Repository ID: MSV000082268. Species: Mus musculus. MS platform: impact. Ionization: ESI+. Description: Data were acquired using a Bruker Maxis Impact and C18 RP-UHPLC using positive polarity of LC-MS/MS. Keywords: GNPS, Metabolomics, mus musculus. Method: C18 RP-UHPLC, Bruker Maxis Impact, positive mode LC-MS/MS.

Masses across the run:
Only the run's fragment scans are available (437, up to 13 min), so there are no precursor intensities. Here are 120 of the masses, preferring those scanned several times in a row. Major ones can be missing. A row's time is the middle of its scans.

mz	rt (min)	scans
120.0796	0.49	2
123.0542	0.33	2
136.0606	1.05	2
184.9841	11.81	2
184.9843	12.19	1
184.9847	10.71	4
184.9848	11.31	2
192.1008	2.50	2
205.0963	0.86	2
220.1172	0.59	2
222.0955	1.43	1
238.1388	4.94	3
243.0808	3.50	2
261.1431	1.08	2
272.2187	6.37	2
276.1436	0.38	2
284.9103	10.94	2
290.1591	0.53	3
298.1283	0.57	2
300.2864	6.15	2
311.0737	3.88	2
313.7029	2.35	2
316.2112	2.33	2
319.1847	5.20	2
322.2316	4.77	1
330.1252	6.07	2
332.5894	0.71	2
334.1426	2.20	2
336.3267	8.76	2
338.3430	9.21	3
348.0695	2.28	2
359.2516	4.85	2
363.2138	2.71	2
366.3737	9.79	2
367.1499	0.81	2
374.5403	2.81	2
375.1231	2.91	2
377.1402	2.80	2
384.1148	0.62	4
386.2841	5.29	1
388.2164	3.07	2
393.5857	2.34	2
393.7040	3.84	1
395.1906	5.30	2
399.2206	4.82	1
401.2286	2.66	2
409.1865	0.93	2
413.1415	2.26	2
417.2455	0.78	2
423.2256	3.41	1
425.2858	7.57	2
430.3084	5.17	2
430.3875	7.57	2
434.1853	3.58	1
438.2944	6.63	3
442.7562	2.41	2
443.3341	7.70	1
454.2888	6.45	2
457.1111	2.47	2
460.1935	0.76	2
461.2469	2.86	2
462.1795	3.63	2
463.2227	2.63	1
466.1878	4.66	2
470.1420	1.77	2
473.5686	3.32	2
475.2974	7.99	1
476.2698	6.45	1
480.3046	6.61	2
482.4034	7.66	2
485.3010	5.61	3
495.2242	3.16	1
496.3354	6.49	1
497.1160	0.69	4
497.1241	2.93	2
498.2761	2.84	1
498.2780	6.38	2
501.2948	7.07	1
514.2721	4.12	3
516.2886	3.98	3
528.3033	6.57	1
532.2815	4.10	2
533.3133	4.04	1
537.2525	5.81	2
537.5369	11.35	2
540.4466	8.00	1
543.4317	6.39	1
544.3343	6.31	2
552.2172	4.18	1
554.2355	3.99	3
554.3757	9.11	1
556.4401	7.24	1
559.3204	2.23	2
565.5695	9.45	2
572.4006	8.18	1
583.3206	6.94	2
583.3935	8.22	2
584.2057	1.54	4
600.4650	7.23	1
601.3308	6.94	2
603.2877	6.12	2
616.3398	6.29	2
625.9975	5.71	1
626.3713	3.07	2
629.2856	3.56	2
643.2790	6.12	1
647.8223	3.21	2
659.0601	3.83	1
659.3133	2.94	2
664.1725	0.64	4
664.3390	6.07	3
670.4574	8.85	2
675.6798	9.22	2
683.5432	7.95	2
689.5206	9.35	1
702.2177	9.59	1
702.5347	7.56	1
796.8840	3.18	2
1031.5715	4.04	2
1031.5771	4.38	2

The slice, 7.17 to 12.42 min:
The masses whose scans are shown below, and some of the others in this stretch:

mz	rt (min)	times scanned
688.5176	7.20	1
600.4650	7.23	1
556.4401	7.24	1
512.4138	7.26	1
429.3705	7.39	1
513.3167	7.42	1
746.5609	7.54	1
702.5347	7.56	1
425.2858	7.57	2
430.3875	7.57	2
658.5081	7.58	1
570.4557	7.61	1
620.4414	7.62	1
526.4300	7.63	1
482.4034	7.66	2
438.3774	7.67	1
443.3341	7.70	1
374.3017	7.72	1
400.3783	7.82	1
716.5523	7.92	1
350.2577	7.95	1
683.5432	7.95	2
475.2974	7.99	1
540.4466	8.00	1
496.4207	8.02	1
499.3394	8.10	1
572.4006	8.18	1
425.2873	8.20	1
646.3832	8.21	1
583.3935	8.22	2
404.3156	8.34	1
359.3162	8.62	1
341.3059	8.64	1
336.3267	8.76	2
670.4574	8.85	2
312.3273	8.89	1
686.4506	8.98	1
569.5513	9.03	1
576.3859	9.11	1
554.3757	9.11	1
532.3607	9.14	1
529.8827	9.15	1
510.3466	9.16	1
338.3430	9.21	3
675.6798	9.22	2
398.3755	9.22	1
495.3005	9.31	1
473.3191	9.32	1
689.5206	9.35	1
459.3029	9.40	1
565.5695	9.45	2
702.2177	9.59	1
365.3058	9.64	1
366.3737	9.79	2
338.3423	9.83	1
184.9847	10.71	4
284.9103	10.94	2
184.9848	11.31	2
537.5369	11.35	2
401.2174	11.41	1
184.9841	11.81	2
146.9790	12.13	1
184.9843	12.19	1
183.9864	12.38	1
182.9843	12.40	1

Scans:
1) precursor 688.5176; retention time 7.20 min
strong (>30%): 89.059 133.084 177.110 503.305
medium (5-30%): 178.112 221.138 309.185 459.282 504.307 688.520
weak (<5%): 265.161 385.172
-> Likely formula C34H70O12 ([M+NH4]+, ion C34H74NO12+). Likely class: Organooxygen compounds.
Peak assignments: 89.059 C4H9O2+; 133.084 C6H13O3+; 177.110 C8H17O4+; 221.138 C10H21O5+; 503.305 C22H47O12+ loss of C12H27N; 688.520 precursor

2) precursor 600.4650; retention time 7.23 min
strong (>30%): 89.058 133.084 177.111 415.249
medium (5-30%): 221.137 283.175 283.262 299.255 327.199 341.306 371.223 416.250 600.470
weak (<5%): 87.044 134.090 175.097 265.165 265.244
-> [M+NH4]+ of C30H62O10; probably Polidocanol, CCCCCCCCCCCCOCCOCCOCCOCCOCCOCCOCCOCCOCCO or a near isomer. Likely class: Organooxygen compounds.
Peak assignments: 87.044 C4H7O2+; 89.058 C4H9O2+; 133.084 C6H13O3+; 177.111 C8H17O4+; 221.137 C10H21O5+; 283.175 C12H27O7+; 283.262 C18H35O2+; 299.255 C18H35O3+; 327.199 C14H31O8+; 371.223 C16H35O9+; 415.249 C18H39O10+ loss of C12H27N; 600.470 precursor

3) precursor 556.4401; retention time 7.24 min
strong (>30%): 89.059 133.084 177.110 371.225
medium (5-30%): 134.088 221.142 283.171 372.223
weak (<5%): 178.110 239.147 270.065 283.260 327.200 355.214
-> Tentatively Octaethylene glycol monododecyl ether, CCCCCCCCCCCCOCCOCCOCCOCCOCCOCCOCCOCCO or a related isomer (C28H58O9, [M+NH4]+). Likely class: Organooxygen compounds.
Peak assignments: 89.059 C4H9O2+; 133.084 C6H13O3+; 177.110 C8H17O4+; 239.147 C10H23O6+; 283.171 C12H27O7+; 371.225 C16H35O9+ loss of C12H27N; 372.223 C15H34NO9+ loss of C13H28

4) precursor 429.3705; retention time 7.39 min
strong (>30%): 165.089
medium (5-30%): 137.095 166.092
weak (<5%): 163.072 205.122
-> Likely formula C29H48O2 ([M+H]+, ion C29H49O2+). Likely class: Prenol lipids.
Peak assignments: 137.095 C9H13O+; 165.089 C10H13O2+
Possible structures for C29H48O2 [M+H]+ (probability): 0.19 Cc1c(C)c2c(c(C)c1O)CCC(C)(C=CCC(C)CCCC(C)CCCC(C)C)O2; 0.05 Cc1c(C)c2c(c(C)c1O)CCC(C)(CCCC(C)CCCC(C)CCC1CC1C)O2; 0.04 C=C(C)C(CCC(C)CCCC(C)C)CCC1(C)CCc2c(C)c(O)c(C)c(C)c2O1; 0.03 CCCCCCCCCCCCCC=CCC1(C)CCc2c(C)c(O)c(C)c(C)c2O1; 0.69 other

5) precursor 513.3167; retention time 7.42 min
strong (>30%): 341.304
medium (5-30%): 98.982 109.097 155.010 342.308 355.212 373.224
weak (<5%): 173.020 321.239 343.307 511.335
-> Likely the lipid LPG 18:0 (C24H49O9P, [M+H]+).
Peak assignments: 98.982 H4O4P+; 341.304 C21H41O3+ loss of C3H9O6P

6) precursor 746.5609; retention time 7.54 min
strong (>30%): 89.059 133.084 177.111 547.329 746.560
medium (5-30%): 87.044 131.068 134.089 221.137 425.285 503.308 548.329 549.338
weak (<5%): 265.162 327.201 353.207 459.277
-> Likely formula C37H76O13 ([M+NH4]+, ion C37H80NO13+). Likely class: Organooxygen compounds.
Peak assignments: 87.044 C4H7O2+; 89.059 C4H9O2+; 131.068 C6H11O3+; 133.084 C6H13O3+; 177.111 C8H17O4+; 221.137 C10H21O5+; 265.162 C12H25O6+; 353.207 C23H29O3+; 459.277 C20H43O11+; 503.308 C22H47O12+; 547.329 C24H51O13+ loss of C13H29N; 548.329 C23H50NO13+ loss of C14H30; 746.560 precursor
Possible structures for C37H76O13 [M+NH4]+ (probability): 0.09 CCCCCCCCCCCCCOCCOCCOCCOCCOCCOCCOCCOCCOCCOCCOCCOCCO; 0.06 CCCCCCCCCCCC(C)OCCOCCOCCOCCOCCOCCOCCOCCOCCOCCOCCOCCO (in silico); 0.85 other

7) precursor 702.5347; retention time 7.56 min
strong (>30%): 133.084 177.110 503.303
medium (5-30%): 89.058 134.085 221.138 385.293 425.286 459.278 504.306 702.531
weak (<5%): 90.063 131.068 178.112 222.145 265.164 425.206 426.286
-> Tentative composition C35H76NO12+.
Peak assignments: 89.058 C4H9O2+; 133.084 C6H13O3+; 177.110 C8H17O4+; 221.138 C10H21O5+; 265.164 C12H25O6+; 385.293 C22H41O5+; 459.278 C20H43O11+; 503.303 C22H47O12+ loss of C13H29N; 702.531 precursor
Possible structures for C35H72O12 [M+NH4]+ (probability): 0.26 CCCCCCCCCCCCCOCCOCCOCCOCCOCCOCCOCCOCCOCCOCCOCCO; 0.04 CCCCCCCCCCCC(C)OCCOCCOCCOCCOCCOCCOCCOCCOCCOCCOCCO (in silico); 0.70 other

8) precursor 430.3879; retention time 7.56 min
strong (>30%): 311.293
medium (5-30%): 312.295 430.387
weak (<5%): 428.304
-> Tentatively bis(2-hydroxyethyl)-methyl-(2-octadecanoyloxyethyl)azanium, CCCCCCCCCCCCCCCCCC(=O)OCC[N+](C)(CCO)CCO or a related isomer (C25H52NO4, [M]+).
Peak assignments: 311.293 C20H39O2+ loss of C5H13NO2; 430.387 precursor

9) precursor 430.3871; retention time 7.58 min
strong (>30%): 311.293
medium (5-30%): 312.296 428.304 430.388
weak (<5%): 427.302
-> Tentatively bis(2-hydroxyethyl)-methyl-(2-octadecanoyloxyethyl)azanium, CCCCCCCCCCCCCCCCCC(=O)OCC[N+](C)(CCO)CCO or a related isomer (C25H52NO4, [M]+).
Peak assignments: 311.293 C20H39O2+ loss of C5H13NO2; 430.388 precursor

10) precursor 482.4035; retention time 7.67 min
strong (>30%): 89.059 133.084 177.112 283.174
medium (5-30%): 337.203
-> Tentatively CCCCCCCCCCCCCOCCOCCOCCOCCOCCOCCO or a related isomer (C25H52O7, [M+NH4]+). Likely class: Organooxygen compounds.
Peak assignments: 283.174 C12H27O7+ loss of C13H29N

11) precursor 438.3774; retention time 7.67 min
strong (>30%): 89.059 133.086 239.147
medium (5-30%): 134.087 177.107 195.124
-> Likely formula C23H48O6 ([M+NH4]+, ion C23H52NO6+). Likely class: Organooxygen compounds.
Peak assignments: 239.147 C10H23O6+ loss of C13H29N
Possible structures for C23H48O6 [M+NH4]+ (probability): 0.13 2-[2-[2-[2-(2-tridecoxyethoxy)ethoxy]ethoxy]ethoxy]ethanol, CCCCCCCCCCCCCOCCOCCOCCOCCOCCO; 0.08 CCCCCCCCCCCC(C)OCCOCCOCCOCCOCCO (in silico); 0.03 CCCCCCCC(CCCCC)OCCOCCOCCOCCOCCO; 0.76 other

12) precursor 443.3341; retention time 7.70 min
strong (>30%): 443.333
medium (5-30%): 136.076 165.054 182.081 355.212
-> Elutes with scan 11, and together they fit one molecule, C23H48O6, as [M+NH4]+ there and [M+Na]+ here. The ion is then C23H48NaO6+.

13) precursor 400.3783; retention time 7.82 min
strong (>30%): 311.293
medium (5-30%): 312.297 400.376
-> Tentatively 2-hydroxyethyl-dimethyl-(2-octadecanoyloxyethyl)azanium, CCCCCCCCCCCCCCCCCC(=O)OCC[N+](C)(C)CCO or a related isomer (C24H50NO3, [M]+).
Peak assignments: 311.293 C20H39O2+ loss of C4H11NO; 400.376 precursor

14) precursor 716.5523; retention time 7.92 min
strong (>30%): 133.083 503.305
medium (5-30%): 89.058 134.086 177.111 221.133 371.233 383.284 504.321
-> Tentative composition C36H78NO12+.
Peak assignments: 89.058 C4H9O2+; 133.083 C6H13O3+; 177.111 C8H17O4+; 221.133 C17H17+; 503.305 C22H47O12+
Possible structures for C36H74O12 [M+NH4]+ (probability): 0.24 CCCCCCCCCCCCCCOCCOCCOCCOCCOCCOCCOCCOCCOCCOCCOCCO; 0.76 other

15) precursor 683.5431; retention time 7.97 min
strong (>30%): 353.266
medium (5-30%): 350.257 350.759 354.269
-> Composition C38H76NaO8+; not identified further.

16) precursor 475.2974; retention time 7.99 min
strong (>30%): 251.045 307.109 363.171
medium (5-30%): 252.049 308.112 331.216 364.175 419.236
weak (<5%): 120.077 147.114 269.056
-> Likely formula C28H43O4P ([M+H]+, ion C28H44O4P+). Likely class: Organic phosphoric acids and derivatives.
Peak assignments: 147.114 C11H15+; 307.109 C16H20O4P+ loss of C12H24; 363.171 C20H28O4P+ loss of C8H16; 419.236 C24H36O4P+ loss of C4H8

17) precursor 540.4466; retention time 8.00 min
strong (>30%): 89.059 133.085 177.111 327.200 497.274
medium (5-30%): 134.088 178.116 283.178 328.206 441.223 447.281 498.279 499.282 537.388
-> Tentatively CCCCCCCCCCCCCCOCCOCCOCCOCCOCCOCCOCCO or a related isomer (C28H58O8, [M+NH4]+). Likely class: Organooxygen compounds.
Peak assignments: 327.200 C14H31O8+

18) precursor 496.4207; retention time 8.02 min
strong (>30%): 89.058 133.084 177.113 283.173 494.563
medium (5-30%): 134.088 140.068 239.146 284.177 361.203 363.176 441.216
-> Tentative composition C26H58NO7+. This scan alone may not settle the call.
Peak assignments: 239.146 C10H23O6+; 283.173 C12H27O7+

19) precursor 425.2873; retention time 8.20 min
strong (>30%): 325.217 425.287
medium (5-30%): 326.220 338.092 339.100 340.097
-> Tentative composition C22H42NaO6+. This ion alone may not settle the call.

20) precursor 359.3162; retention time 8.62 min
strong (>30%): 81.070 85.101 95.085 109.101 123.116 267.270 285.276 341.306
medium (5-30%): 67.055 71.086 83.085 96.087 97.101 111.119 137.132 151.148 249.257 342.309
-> Tentative: MG 18:0 (C21H42O4, [M+H]+). The spectrum gives chain length, not branching or attachment site. (monoacylglycerol).
Peak assignments: 67.055 C5H7+; 71.086 C5H11+; 81.070 C6H9+; 83.085 C6H11+; 85.101 C6H13+; 95.085 C7H11+; 97.101 C7H13+; 109.101 C8H13+; 123.116 C9H15+; 137.132 C10H17+; 151.148 C11H19+; 249.257 C18H33+; 285.276 C18H37O2+ loss of C3H6O2; 341.306 C21H41O3+ loss of H2O

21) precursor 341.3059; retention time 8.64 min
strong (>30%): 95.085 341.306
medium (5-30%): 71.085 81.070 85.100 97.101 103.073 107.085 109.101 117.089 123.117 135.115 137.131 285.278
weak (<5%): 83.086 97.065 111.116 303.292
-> Comes out with scan 20, and together they fit one molecule, C21H42O4, as [M+H]+ there and [M+H-H2O]+ here. Likely the lipid MG 18:0 (C21H42O4, [M+H-H2O]+).
Peak assignments: 71.085 C5H11+; 81.070 C6H9+; 83.086 C6H11+; 85.100 C6H13+; 95.085 C7H11+; 97.065 C6H9O+; 97.101 C7H13+; 103.073 C5H11O2+; 107.085 C8H11+; 109.101 C8H13+; 111.116 C8H15+; 117.089 C6H13O2+; 123.117 C9H15+; 135.115 C10H15+; 137.131 C10H17+; 285.278 C18H37O2+ loss of C3H4O; 341.306 precursor

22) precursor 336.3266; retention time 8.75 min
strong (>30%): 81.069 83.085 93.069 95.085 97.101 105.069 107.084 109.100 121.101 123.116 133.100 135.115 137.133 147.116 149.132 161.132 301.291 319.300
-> Likely formula C22H41NO ([M+H]+, ion C22H42NO+).
Peak assignments: 81.069 C6H9+; 83.085 C6H11+; 93.069 C7H9+; 95.085 C7H11+; 97.101 C7H13+; 105.069 C8H9+; 107.084 C8H11+; 109.100 C8H13+; 121.101 C9H13+; 123.116 C9H15+; 133.100 C10H13+; 135.115 C10H15+; 137.133 C10H17+ loss of C12H25NO; 147.116 C11H15+; 149.132 C11H17+ loss of C11H25NO; 161.132 C12H17+; 319.300 C22H39O+ loss of NH3

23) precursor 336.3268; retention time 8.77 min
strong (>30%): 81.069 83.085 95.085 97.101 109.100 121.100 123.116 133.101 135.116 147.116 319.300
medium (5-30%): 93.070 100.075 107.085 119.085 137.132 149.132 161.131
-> Likely formula C22H41NO ([M+H]+, ion C22H42NO+).
Peak assignments: 81.069 C6H9+; 83.085 C6H11+; 93.070 C7H9+; 95.085 C7H11+; 97.101 C7H13+; 100.075 C5H10NO+; 107.085 C8H11+; 109.100 C8H13+; 119.085 C9H11+; 121.100 C9H13+; 123.116 C9H15+; 133.101 C10H13+; 135.116 C10H15+; 137.132 C10H17+ loss of C12H25NO; 147.116 C11H15+; 149.132 C11H17+ loss of C11H25NO; 161.131 C12H17+; 319.300 C22H39O+ loss of NH3

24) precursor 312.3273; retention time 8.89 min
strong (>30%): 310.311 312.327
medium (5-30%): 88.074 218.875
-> Composition C20H42NO+; not identified further. This scan alone may not settle the call.

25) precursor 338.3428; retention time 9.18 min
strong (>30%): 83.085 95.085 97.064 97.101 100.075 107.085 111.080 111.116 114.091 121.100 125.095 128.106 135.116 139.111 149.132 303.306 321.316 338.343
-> Composition C22H44NO+; not identified further. Likely class: Fatty Acyls.
Peak assignments: 83.085 C6H11+; 95.085 C7H11+; 97.064 C6H9O+; 97.101 C7H13+; 100.075 C5H10NO+; 107.085 C8H11+; 111.080 C7H11O+; 111.116 C8H15+; 114.091 C6H12NO+; 121.100 C9H13+; 125.095 C8H13O+; 128.106 C7H14NO+; 135.116 C10H15+; 139.111 C9H15O+ loss of C13H29N; 149.132 C11H17+; 321.316 C22H41O+ loss of NH3; 338.343 precursor

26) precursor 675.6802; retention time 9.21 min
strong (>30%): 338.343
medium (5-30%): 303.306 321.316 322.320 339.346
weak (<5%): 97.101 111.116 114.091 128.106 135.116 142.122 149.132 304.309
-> Composition C44H87N2O2+; not identified further.

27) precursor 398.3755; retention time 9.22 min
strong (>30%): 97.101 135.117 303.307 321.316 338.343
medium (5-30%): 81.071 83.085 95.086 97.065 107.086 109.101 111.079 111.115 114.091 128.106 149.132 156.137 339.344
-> Fragments with one fitting formula: 135.117 C10H15+, 111.115 C8H15+, 109.101 C8H13+, 107.086 C8H11+, 97.101 C7H13+, 95.086 C7H11+, 83.085 C6H11+, 81.071 C6H9+.

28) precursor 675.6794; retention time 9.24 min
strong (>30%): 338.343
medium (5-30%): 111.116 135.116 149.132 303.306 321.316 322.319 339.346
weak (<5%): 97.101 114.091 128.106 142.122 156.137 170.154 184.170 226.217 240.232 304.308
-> Composition C44H87N2O2+; not identified further. Likely class: Fatty Acyls.
Peak assignments: 97.101 C7H13+; 111.116 C8H15+; 114.091 C6H12NO+; 128.106 C7H14NO+; 135.116 C10H15+; 142.122 C8H16NO+; 149.132 C11H17+; 303.306 C22H39+; 321.316 C22H41O+; 338.343 C22H44NO+

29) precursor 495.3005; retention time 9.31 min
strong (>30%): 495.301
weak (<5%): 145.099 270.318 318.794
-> Tentative composition C33H39N2O2+. This scan alone may not settle the call.

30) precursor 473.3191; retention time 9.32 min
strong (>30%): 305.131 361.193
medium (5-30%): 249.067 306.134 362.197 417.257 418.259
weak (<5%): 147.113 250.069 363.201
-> Likely formula C29H45O3P ([M+H]+, ion C29H46O3P+). Likely class: Benzene and substituted derivatives. This scan alone may not settle the call.
Peak assignments: 305.131 C17H22O3P+ loss of C12H24; 361.193 C21H30O3P+ loss of C8H16; 417.257 C25H38O3P+ loss of C4H8
Possible structures for C29H45O3P [M+H]+ (probability): 0.22 CC(C)(C)c1ccc(OP(C)(=O)Oc2ccc(C(C)(C)C)cc2C(C)(C)C)c(C(C)(C)C)c1; 0.12 bis(2,4-ditert-butylphenyl) methyl phosphite, COP(Oc1ccc(C(C)(C)C)cc1C(C)(C)C)Oc1ccc(C(C)(C)C)cc1C(C)(C)C; 0.10 Cc1cc(C(C)(C)C)c(OP(O)Oc2ccc(C(C)(C)C)cc2C(C)(C)C)c(C(C)(C)C)c1; 0.56 other

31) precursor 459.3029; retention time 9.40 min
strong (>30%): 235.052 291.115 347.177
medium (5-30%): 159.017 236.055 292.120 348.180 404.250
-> Likely formula C28H43O3P ([M+H]+, ion C28H44O3P+). Likely class: Benzene and substituted derivatives.
Peak assignments: 291.115 C16H20O3P+ loss of C12H24; 347.177 C20H28O3P+ loss of C8H16
Possible structures for C28H43O3P [M+H]+ (probability): 0.49 bis(2,4-ditert-butylphenyl) hydrogen phosphite, CC(C)(C)c1ccc(OP(O)Oc2ccc(C(C)(C)C)cc2C(C)(C)C)c(C(C)(C)C)c1; 0.03 bis(3,5-ditert-butylphenyl) hydrogen phosphite, CC(C)(C)c1cc(OP(O)Oc2cc(C(C)(C)C)cc(C(C)(C)C)c2)cc(C(C)(C)C)c1; 0.03 bis(3,4-ditert-butylphenyl) hydrogen phosphite, CC(C)(C)c1ccc(OP(O)Oc2ccc(C(C)(C)C)c(C(C)(C)C)c2)cc1C(C)(C)C; 0.45 other

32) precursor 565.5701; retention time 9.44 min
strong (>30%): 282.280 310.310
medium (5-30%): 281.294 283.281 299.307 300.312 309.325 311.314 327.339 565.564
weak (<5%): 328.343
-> [M+H]+ of C36H72N2O2; probably N-[2-(hexadecanoylamino)ethyl]octadecanamide, CCCCCCCCCCCCCCCCCC(=O)NCCNC(=O)CCCCCCCCCCCCCCC or a near isomer.

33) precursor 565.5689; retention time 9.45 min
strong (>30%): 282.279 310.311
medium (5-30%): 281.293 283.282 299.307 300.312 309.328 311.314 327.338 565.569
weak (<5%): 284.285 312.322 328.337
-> Tentatively N-[2-(hexadecanoylamino)ethyl]octadecanamide, CCCCCCCCCCCCCCCCCC(=O)NCCNC(=O)CCCCCCCCCCCCCCC or a related isomer (C36H72N2O2, [M+H]+). This scan alone may not settle the call.
Peak assignments: 281.293 C18H37N2+; 282.279 C18H36NO+; 299.307 C18H39N2O+; 310.311 C20H40NO+; 327.338 C20H43N2O+

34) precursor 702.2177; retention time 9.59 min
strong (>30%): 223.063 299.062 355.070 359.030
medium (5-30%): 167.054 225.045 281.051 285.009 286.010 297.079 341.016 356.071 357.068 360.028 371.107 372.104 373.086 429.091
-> Ranked ion formulas (unconfirmed): C30H40NO18+, score 0.26.

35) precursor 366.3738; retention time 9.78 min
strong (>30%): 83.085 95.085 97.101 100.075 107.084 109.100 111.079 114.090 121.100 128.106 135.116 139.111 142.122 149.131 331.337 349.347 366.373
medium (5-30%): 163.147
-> A weak lead: FA 24:1 amide, C24H47NO, [M+H]+.
Peak assignments: 83.085 C6H11+; 95.085 C7H11+; 97.101 C7H13+; 100.075 C5H10NO+; 107.084 C8H11+; 109.100 C8H13+; 111.079 C7H11O+; 114.090 C6H12NO+; 121.100 C9H13+; 128.106 C7H14NO+; 135.116 C10H15+; 139.111 C9H15O+; 142.122 C8H16NO+; 149.131 C11H17+; 163.147 C12H19+; 331.337 C24H43+ loss of H2O + NH3; 349.347 C24H45O+ loss of NH3; 366.373 precursor

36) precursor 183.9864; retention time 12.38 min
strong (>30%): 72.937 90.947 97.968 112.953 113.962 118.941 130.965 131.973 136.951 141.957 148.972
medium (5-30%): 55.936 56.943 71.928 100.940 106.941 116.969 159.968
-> Likely inorganic or metal-containing ion.

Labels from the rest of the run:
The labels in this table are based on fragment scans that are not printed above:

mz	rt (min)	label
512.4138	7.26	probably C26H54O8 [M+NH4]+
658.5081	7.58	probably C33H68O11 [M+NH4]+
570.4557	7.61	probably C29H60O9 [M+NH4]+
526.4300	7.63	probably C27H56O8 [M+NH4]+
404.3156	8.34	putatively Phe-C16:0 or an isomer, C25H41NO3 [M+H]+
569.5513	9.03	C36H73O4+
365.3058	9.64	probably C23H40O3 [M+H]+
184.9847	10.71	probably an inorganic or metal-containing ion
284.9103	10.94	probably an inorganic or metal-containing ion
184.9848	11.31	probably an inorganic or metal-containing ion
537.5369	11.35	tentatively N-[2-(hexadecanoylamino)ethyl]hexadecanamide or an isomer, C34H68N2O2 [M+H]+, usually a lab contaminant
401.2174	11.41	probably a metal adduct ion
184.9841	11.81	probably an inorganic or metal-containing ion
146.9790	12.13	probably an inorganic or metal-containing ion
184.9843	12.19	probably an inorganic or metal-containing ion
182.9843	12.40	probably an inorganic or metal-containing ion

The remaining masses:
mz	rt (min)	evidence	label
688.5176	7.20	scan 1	probably C34H70O12 [M+NH4]+
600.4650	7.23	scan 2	likely Polidocanol or an isomer, C30H62O10 [M+NH4]+, usually a lab contaminant
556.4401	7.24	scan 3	tentatively Octaethylene glycol monododecyl ether or an isomer, C28H58O9 [M+NH4]+, usually a lab contaminant
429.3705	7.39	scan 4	probably C29H48O2 [M+H]+
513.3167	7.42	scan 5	likely LPG 18:0, C24H49O9P [M+H]+
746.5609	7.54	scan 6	probably C37H76O13 [M+NH4]+
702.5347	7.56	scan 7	tentatively C35H76NO12+
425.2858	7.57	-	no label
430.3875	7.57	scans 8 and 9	tentatively bis(2-hydroxyethyl)-methyl-(2-octadecanoyloxyethyl)azanium or an isomer, C25H52NO4 [M]+, usually a lab contaminant
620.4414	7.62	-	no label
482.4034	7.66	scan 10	tentatively CCCCCCCCCCCCCOCCOCCOCCOCCOCCOCCO or an isomer, C25H52O7 [M+NH4]+, usually a lab contaminant
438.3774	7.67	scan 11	probably C23H48O6 [M+NH4]+
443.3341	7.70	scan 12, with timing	probably [M+Na]+ of the molecule that gives 438.3774 (C23H48O6)
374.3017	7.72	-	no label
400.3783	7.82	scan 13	tentatively 2-hydroxyethyl-dimethyl-(2-octadecanoyloxyethyl)azanium or an isomer, C24H50NO3 [M]+, usually a lab contaminant
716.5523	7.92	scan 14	tentatively C36H78NO12+
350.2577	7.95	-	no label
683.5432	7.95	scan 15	C38H76NaO8+
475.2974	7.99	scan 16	probably C28H43O4P [M+H]+
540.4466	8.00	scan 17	tentatively CCCCCCCCCCCCCCOCCOCCOCCOCCOCCOCCOCCO or an isomer, C28H58O8 [M+NH4]+, usually a lab contaminant
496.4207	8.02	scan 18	tentatively C26H58NO7+
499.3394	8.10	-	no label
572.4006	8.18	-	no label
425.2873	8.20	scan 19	tentatively C22H42NaO6+
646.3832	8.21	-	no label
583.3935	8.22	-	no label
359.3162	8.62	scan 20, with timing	probably [M+H]+ of the molecule that gives 341.3059 (likely MG 18:0)
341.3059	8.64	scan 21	likely MG 18:0, C21H42O4 [M+H-H2O]+
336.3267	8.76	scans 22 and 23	probably C22H41NO [M+H]+
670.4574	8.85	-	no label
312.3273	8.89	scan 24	probably C20H42NO+
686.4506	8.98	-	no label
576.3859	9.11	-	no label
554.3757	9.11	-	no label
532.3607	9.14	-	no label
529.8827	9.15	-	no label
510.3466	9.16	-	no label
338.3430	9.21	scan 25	C22H44NO+
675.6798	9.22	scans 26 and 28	probably C44H87N2O2+
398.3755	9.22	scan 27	no label
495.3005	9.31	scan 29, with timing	tentatively C33H39N2O2+, though it may just be [M+Na]+ of the molecule that gives 473.3191 (C29H45O3P)
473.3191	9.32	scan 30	probably C29H45O3P [M+H]+
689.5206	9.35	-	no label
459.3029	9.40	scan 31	probably C28H43O3P [M+H]+
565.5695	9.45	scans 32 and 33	likely N-[2-(hexadecanoylamino)ethyl]octadecanamide or an isomer, C36H72N2O2 [M+H]+, usually a lab contaminant
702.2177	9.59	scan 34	no label
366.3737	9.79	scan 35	tentatively FA 24:1 amide, C24H47NO [M+H]+, usually a lab contaminant
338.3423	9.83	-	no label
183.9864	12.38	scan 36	probably an inorganic or metal-containing ion

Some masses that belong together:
- At 7.67 min, 2 masses probably come from one molecule, C23H48O6: 438.3774 [M+NH4]+ and 443.3341 [M+Na]+.
- At 8.64 min, 2 masses probably come from one molecule, likely MG 18:0 (C21H42O4): 341.3059 [M+H-H2O]+ and 359.3162 [M+H]+.